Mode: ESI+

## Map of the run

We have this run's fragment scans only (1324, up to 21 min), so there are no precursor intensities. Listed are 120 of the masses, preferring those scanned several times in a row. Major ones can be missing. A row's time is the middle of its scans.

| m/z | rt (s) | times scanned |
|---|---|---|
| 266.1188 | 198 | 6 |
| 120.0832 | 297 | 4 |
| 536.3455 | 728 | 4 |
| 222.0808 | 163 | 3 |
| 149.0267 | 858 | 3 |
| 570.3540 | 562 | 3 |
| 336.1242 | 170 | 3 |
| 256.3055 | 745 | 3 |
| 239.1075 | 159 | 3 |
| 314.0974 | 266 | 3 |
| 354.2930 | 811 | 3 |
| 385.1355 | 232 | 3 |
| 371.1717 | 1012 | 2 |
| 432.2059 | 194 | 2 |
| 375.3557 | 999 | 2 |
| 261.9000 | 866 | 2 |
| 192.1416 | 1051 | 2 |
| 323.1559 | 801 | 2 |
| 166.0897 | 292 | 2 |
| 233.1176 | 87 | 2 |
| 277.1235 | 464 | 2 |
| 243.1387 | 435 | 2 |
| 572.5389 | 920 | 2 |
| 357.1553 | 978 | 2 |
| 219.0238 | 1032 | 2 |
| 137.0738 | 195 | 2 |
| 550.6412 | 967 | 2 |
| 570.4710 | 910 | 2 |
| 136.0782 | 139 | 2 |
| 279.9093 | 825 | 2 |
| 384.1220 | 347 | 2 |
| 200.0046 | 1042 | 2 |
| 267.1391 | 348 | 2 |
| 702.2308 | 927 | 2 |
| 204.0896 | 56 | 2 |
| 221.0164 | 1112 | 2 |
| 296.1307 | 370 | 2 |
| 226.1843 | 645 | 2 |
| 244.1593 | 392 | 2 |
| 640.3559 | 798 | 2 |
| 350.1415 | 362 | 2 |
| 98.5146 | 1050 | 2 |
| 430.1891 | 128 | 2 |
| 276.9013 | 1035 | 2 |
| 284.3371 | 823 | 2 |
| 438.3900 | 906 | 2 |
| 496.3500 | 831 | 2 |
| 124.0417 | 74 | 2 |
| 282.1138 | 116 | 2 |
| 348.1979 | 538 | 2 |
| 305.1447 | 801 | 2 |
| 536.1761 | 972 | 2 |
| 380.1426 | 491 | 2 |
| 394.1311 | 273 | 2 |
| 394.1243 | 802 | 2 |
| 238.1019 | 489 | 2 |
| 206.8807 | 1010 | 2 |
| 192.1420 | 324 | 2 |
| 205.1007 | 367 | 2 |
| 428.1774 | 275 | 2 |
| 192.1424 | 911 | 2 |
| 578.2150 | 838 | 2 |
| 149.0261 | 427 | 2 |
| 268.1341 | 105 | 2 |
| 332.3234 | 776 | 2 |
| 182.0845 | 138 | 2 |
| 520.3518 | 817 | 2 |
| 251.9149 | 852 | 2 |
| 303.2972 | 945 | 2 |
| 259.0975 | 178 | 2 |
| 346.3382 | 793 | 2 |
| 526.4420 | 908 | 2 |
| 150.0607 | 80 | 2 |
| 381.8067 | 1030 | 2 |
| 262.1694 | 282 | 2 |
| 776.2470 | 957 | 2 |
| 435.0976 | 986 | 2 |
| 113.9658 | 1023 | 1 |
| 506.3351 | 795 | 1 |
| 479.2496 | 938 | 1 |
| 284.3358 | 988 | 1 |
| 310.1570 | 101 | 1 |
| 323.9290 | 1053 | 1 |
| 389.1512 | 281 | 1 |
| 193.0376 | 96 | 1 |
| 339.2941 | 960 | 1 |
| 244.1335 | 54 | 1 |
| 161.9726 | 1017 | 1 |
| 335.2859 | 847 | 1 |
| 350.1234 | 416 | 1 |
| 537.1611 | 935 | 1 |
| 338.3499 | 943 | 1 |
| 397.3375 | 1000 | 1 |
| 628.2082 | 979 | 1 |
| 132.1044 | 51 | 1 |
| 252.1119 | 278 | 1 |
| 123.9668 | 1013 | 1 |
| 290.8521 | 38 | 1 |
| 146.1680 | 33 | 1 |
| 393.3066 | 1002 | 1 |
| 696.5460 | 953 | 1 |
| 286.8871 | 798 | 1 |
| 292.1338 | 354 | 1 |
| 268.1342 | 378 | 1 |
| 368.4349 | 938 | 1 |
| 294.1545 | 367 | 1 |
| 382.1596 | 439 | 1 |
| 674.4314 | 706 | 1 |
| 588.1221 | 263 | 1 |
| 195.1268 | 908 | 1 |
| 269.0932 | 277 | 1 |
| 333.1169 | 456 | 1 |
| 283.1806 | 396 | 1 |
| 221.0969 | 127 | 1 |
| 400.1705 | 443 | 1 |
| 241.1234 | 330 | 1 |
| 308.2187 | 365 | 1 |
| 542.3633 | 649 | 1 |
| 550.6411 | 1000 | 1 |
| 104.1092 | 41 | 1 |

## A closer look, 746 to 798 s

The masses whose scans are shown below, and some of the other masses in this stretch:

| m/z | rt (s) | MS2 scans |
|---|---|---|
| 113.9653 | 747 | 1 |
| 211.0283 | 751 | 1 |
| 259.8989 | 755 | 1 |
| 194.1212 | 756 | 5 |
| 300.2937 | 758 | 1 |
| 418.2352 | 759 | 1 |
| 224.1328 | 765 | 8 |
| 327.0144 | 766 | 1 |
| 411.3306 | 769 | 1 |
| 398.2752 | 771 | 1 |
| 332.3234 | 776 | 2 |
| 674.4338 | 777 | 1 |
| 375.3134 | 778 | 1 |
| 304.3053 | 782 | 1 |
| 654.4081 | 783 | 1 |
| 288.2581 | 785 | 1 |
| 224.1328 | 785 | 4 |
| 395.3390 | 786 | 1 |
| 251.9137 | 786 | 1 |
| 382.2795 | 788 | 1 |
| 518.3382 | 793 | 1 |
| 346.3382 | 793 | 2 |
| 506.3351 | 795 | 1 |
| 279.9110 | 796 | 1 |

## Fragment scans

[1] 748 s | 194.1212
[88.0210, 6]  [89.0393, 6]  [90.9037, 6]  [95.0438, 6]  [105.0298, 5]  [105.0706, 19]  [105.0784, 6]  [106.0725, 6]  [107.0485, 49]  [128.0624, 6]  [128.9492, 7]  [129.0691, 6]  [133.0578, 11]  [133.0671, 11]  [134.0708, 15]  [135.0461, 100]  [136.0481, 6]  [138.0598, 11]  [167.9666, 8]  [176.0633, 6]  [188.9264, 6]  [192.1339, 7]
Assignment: Ion formula C11H16NO2+; adduct and structure open. A better scan would help confirm this. Much of the strong signal is not assigned to this ion.

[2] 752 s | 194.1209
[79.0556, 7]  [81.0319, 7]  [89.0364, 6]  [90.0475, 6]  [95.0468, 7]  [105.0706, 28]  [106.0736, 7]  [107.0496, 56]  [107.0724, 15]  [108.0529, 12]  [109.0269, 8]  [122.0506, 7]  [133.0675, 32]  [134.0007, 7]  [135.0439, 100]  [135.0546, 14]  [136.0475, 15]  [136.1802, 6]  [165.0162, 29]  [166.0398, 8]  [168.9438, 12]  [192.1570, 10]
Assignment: Likely formula C11H15NO2 ([M+H]+, ion C11H16NO2+).
Peak formulas, by exact mass:
  135.0439 C8H7O2+ (C3H9N lost)
  109.0269 C6H5O2+ (C5H11N lost)
  107.0496 C7H7O+ (C4H9NO lost)
  105.0706 C8H9+ (C3H7NO2 lost)
  81.0319 C5H5O+
  79.0556 C6H7+

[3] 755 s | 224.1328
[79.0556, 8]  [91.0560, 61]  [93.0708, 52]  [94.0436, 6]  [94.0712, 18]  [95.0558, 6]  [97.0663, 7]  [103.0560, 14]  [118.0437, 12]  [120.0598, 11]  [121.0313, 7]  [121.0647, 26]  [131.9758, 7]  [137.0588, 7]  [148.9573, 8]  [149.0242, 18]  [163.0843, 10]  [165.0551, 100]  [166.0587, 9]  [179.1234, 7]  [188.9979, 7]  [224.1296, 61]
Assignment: Ion formula C12H18NO3+; adduct and structure open. A better scan would help confirm this.
Peak formulas, by exact mass:
  224.1296 precursor
  165.0551 C9H9O3+ (C3H9N lost)
  137.0588 C8H9O2+ (C4H9NO lost)
  121.0647 C8H9O+
  103.0560 C8H7+
  97.0663 C6H9O+
  93.0708 C7H9+
  91.0560 C7H7+
  79.0556 C6H7+

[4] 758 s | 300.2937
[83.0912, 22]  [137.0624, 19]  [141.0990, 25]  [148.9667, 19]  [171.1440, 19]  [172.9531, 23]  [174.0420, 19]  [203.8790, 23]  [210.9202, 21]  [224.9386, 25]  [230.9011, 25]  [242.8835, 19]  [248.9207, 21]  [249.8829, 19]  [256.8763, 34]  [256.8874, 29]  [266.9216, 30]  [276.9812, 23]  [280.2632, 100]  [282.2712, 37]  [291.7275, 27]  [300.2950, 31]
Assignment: Tentative composition C18H38NO2+. Much of the strong signal is not assigned to this ion.

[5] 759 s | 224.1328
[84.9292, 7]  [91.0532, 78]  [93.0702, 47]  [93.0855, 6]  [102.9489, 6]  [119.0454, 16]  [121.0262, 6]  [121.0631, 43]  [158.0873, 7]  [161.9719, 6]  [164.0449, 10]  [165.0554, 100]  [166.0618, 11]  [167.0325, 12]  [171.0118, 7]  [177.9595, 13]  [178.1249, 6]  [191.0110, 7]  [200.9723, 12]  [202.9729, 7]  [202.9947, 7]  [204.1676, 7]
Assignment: Ion formula C12H18NO3+; adduct and structure open. A better scan would help confirm this.
Peak formulas, by exact mass:
  178.1249 C11H16NO+ (CH2O2 lost)
  165.0554 C9H9O3+ (C3H9N lost)
  121.0631 C8H9O+
  93.0702 C7H9+
  91.0532 C7H7+

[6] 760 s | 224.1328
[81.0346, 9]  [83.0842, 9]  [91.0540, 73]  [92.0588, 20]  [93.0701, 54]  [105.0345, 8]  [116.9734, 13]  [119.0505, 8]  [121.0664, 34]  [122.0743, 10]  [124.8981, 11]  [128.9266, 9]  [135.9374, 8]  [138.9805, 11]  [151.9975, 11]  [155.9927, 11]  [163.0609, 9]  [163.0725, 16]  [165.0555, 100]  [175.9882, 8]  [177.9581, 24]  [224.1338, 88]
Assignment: No confident formula. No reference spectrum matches.

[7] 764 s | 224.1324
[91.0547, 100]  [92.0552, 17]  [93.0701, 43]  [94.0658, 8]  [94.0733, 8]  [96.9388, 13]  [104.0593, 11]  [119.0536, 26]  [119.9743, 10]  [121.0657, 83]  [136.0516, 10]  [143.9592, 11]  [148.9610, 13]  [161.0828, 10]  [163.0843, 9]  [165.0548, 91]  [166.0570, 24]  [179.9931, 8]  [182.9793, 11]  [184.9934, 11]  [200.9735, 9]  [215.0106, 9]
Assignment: Ion formula C12H18NO3+; adduct and structure open. A better scan would help confirm this.
Peak formulas, by exact mass:
  165.0548 C9H9O3+ (C3H9N lost)
  121.0657 C8H9O+
  94.0658 C6H8N+
  93.0701 C7H9+
  91.0547 C7H7+

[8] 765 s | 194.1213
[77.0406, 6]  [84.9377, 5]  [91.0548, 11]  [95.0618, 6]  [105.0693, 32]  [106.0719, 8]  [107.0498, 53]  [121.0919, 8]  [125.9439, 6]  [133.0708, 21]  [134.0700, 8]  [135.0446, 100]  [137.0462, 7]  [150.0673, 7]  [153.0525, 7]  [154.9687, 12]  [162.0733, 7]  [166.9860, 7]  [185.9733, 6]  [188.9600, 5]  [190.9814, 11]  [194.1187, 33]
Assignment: Ion formula C11H16NO2+; adduct and structure open. A better scan would help confirm this.
Peak formulas, by exact mass:
  194.1187 precursor
  135.0446 C8H7O2+ (C3H9N lost)
  107.0498 C7H7O+ (C4H9NO lost)
  105.0693 C8H9+ (C3H7NO2 lost)
  91.0548 C7H7+
  77.0406 C6H5+

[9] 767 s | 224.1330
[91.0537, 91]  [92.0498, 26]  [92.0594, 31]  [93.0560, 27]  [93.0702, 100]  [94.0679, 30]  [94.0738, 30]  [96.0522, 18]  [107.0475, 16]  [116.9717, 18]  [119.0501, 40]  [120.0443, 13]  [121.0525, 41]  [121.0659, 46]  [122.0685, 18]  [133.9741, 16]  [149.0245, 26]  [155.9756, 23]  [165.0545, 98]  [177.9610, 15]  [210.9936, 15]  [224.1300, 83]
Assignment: No confident formula. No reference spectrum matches.

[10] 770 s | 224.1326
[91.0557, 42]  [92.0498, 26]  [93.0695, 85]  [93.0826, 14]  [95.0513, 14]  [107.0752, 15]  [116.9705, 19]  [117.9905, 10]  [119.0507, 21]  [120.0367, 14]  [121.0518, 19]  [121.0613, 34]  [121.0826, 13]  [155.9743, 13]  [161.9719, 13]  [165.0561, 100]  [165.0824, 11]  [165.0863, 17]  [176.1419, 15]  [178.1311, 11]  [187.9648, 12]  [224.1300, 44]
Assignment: Tentative composition C12H18NO3+. A better scan would help confirm this.
Peak formulas, by exact mass:
  224.1300 precursor
  165.0561 C9H9O3+ (C3H9N lost)
  119.0507 C8H7O+
  93.0695 C7H9+
  92.0498 C6H6N+
  91.0557 C7H7+

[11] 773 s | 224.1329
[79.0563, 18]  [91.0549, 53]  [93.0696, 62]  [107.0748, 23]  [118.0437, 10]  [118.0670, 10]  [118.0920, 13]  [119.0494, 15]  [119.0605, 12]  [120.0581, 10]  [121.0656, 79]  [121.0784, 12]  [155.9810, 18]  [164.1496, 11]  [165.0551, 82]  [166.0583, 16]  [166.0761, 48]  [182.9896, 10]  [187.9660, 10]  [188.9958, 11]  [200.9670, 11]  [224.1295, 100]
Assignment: Ion formula C12H18NO3+; adduct and structure open. A better scan would help confirm this.

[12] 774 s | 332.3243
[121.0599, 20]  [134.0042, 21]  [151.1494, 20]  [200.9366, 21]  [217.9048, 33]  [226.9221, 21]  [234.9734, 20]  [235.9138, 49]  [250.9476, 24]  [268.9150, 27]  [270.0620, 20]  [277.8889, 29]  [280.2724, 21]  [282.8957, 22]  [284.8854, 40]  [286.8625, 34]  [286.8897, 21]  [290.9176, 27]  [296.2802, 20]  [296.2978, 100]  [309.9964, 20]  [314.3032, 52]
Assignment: No confident formula. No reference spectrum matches.

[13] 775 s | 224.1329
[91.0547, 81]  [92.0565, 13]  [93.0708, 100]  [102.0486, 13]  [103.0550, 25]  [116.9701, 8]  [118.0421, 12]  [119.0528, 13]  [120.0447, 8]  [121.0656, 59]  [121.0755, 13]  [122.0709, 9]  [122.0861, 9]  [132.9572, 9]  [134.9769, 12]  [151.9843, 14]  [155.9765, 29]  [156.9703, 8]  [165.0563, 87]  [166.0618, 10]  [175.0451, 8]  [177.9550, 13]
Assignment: Precursor loses C3H9N to 165.0563. Formula candidates: C9H22NO3S+, score 0.65. Assuming C9H22NO3S+: assigned ions: 165.0563 C6H13O3S+, 121.0656 C8H9O+, 119.0528 C5H11OS+, 103.0550 C8H7+, 93.0708 C7H9+, 91.0547 C7H7+. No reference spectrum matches.

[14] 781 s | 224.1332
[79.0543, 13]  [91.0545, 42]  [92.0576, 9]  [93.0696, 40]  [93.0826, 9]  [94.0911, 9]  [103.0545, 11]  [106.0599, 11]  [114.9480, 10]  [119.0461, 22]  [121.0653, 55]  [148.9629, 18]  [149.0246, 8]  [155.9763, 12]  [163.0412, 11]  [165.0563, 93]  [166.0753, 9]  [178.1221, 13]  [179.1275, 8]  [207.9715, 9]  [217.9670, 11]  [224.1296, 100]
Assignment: Precursor loses C3H9N to 165.0563. No confident formula. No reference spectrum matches.

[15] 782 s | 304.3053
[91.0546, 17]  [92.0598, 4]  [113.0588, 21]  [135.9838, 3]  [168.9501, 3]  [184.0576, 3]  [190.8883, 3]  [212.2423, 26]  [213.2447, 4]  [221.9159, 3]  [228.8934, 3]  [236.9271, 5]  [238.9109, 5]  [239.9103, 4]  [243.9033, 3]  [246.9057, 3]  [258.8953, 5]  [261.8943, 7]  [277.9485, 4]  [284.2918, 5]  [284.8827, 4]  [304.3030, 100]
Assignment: Tentative composition C21H38N+. A better scan would help confirm this.

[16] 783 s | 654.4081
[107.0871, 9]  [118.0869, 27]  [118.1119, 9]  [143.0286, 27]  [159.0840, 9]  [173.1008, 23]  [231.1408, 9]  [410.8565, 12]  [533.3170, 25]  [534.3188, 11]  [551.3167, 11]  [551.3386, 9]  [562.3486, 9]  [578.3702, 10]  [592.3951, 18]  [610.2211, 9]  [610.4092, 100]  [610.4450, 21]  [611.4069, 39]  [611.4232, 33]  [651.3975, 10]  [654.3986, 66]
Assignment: Precursor loses CO2 to 610.4092. Low-mass fragments fit 118.0869 C5H12NO2+, 107.0871 C8H11+. No confident formula. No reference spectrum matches.

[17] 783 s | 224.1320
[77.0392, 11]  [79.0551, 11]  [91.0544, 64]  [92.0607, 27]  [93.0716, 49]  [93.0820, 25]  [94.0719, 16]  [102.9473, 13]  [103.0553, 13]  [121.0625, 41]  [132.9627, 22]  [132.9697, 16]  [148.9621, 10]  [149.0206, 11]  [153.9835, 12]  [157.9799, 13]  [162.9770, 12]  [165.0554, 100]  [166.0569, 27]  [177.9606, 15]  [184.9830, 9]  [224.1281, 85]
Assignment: Tentative composition C12H18NO3+.
Peak formulas, by exact mass:
  224.1281 precursor
  165.0554 C9H9O3+ (C3H9N lost)
  103.0553 C8H7+
  93.0716 C7H9+
  91.0544 C7H7+
  79.0551 C6H7+
  77.0392 C6H5+

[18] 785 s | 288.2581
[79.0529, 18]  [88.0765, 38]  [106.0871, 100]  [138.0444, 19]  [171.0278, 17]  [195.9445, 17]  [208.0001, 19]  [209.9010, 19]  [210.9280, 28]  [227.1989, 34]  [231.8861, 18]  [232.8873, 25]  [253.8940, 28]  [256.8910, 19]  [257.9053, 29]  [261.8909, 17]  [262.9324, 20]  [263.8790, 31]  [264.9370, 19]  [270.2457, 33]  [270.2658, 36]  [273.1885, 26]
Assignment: Tentatively Lauryl diethanolamide, CCCCCCCCCCCC(=O)N(CCO)CCO or a related isomer (C16H33NO3, [M+H]+). Much of the strong signal is not assigned to this ion.

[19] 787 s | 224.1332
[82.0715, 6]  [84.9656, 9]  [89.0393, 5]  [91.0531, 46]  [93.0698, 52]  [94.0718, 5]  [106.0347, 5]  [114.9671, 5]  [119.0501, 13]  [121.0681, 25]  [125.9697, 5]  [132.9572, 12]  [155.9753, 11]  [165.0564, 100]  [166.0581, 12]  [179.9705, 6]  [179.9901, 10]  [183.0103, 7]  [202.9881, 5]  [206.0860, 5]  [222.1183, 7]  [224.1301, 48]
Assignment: Precursor loses C3H9N to 165.0564. Formula candidates: C9H22NO3S+, score 0.38. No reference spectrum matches.

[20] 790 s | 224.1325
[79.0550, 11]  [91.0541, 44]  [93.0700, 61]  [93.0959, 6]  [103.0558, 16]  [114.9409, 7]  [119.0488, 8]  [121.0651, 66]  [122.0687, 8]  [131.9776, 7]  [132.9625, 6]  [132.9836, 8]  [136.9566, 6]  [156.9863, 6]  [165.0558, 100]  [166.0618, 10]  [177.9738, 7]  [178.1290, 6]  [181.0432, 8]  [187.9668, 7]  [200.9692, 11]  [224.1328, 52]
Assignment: Precursor loses C3H9N to 165.0558. Formula candidates: C12H18NO3+, score 0.54. Top candidate: [M+H]+ of C12H17NO3. Assuming C12H18NO3+: fragment formulas: 165.0558 C9H9O3+, 121.0651 C8H9O+, 119.0488 C8H7O+, 103.0558 C8H7+, 93.0700 C7H9+, 91.0541 C7H7+, 79.0550 C6H7+. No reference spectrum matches.

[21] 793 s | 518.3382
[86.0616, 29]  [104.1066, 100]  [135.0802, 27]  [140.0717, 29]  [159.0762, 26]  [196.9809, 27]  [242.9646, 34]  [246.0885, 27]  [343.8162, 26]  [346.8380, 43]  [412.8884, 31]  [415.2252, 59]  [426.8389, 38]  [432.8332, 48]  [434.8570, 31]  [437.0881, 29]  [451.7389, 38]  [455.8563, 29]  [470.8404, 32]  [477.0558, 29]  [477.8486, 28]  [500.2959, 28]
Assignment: Low-mass fragments fit 104.1066 C5H14NO+, 86.0616 C4H8NO+. No confident formula. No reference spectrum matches.

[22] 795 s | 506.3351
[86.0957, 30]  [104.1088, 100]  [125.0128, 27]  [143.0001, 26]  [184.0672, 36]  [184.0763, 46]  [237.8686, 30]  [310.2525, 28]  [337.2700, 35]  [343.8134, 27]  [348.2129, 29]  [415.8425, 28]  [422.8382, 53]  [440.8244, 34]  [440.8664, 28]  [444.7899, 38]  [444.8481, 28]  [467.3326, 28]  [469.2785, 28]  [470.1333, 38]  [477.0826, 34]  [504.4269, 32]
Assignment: Low-mass fragments fit 104.1088 C5H14NO+, 86.0957 C5H12N+. No confident formula. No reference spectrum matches.

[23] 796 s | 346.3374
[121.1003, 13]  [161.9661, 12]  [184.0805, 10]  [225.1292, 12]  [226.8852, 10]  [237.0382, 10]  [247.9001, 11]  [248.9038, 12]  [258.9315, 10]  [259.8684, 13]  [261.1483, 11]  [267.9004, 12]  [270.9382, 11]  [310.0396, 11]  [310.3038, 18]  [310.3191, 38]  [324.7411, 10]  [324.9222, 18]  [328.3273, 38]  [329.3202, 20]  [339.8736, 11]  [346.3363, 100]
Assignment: Tentative composition C20H44NO3+. A better scan would help confirm this. Much of the strong signal is not assigned to this ion.

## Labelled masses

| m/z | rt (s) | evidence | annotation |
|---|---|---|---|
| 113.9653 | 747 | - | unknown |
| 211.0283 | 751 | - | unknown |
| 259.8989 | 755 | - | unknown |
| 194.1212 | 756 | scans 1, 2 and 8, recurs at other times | probably C11H15NO2 [M+H]+ (perhaps background, or a peak's tail) |
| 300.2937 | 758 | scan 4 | tentatively C18H38NO2+ (the spectrum may be mixed) |
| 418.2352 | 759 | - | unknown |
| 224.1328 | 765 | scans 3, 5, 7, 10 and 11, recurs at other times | probably C12H18NO3+ (perhaps background, or a peak's tail) |
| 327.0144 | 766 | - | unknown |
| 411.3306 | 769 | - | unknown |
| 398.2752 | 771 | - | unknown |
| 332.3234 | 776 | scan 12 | unknown |
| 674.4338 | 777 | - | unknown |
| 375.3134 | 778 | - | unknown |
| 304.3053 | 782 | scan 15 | tentatively C21H38N+ |
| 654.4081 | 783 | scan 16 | unknown |
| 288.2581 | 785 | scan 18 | tentatively Lauryl diethanolamide or an isomer, C16H33NO3 [M+H]+ (the spectrum may be mixed), usually a lab contaminant |
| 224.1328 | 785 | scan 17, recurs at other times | tentatively C12H18NO3+ (perhaps background, or a peak's tail) |
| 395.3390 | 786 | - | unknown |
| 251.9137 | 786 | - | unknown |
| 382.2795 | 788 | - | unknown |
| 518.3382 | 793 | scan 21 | unknown |
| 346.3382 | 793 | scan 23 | tentatively C20H44NO3+ (the spectrum may be mixed) |
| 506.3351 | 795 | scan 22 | unknown |
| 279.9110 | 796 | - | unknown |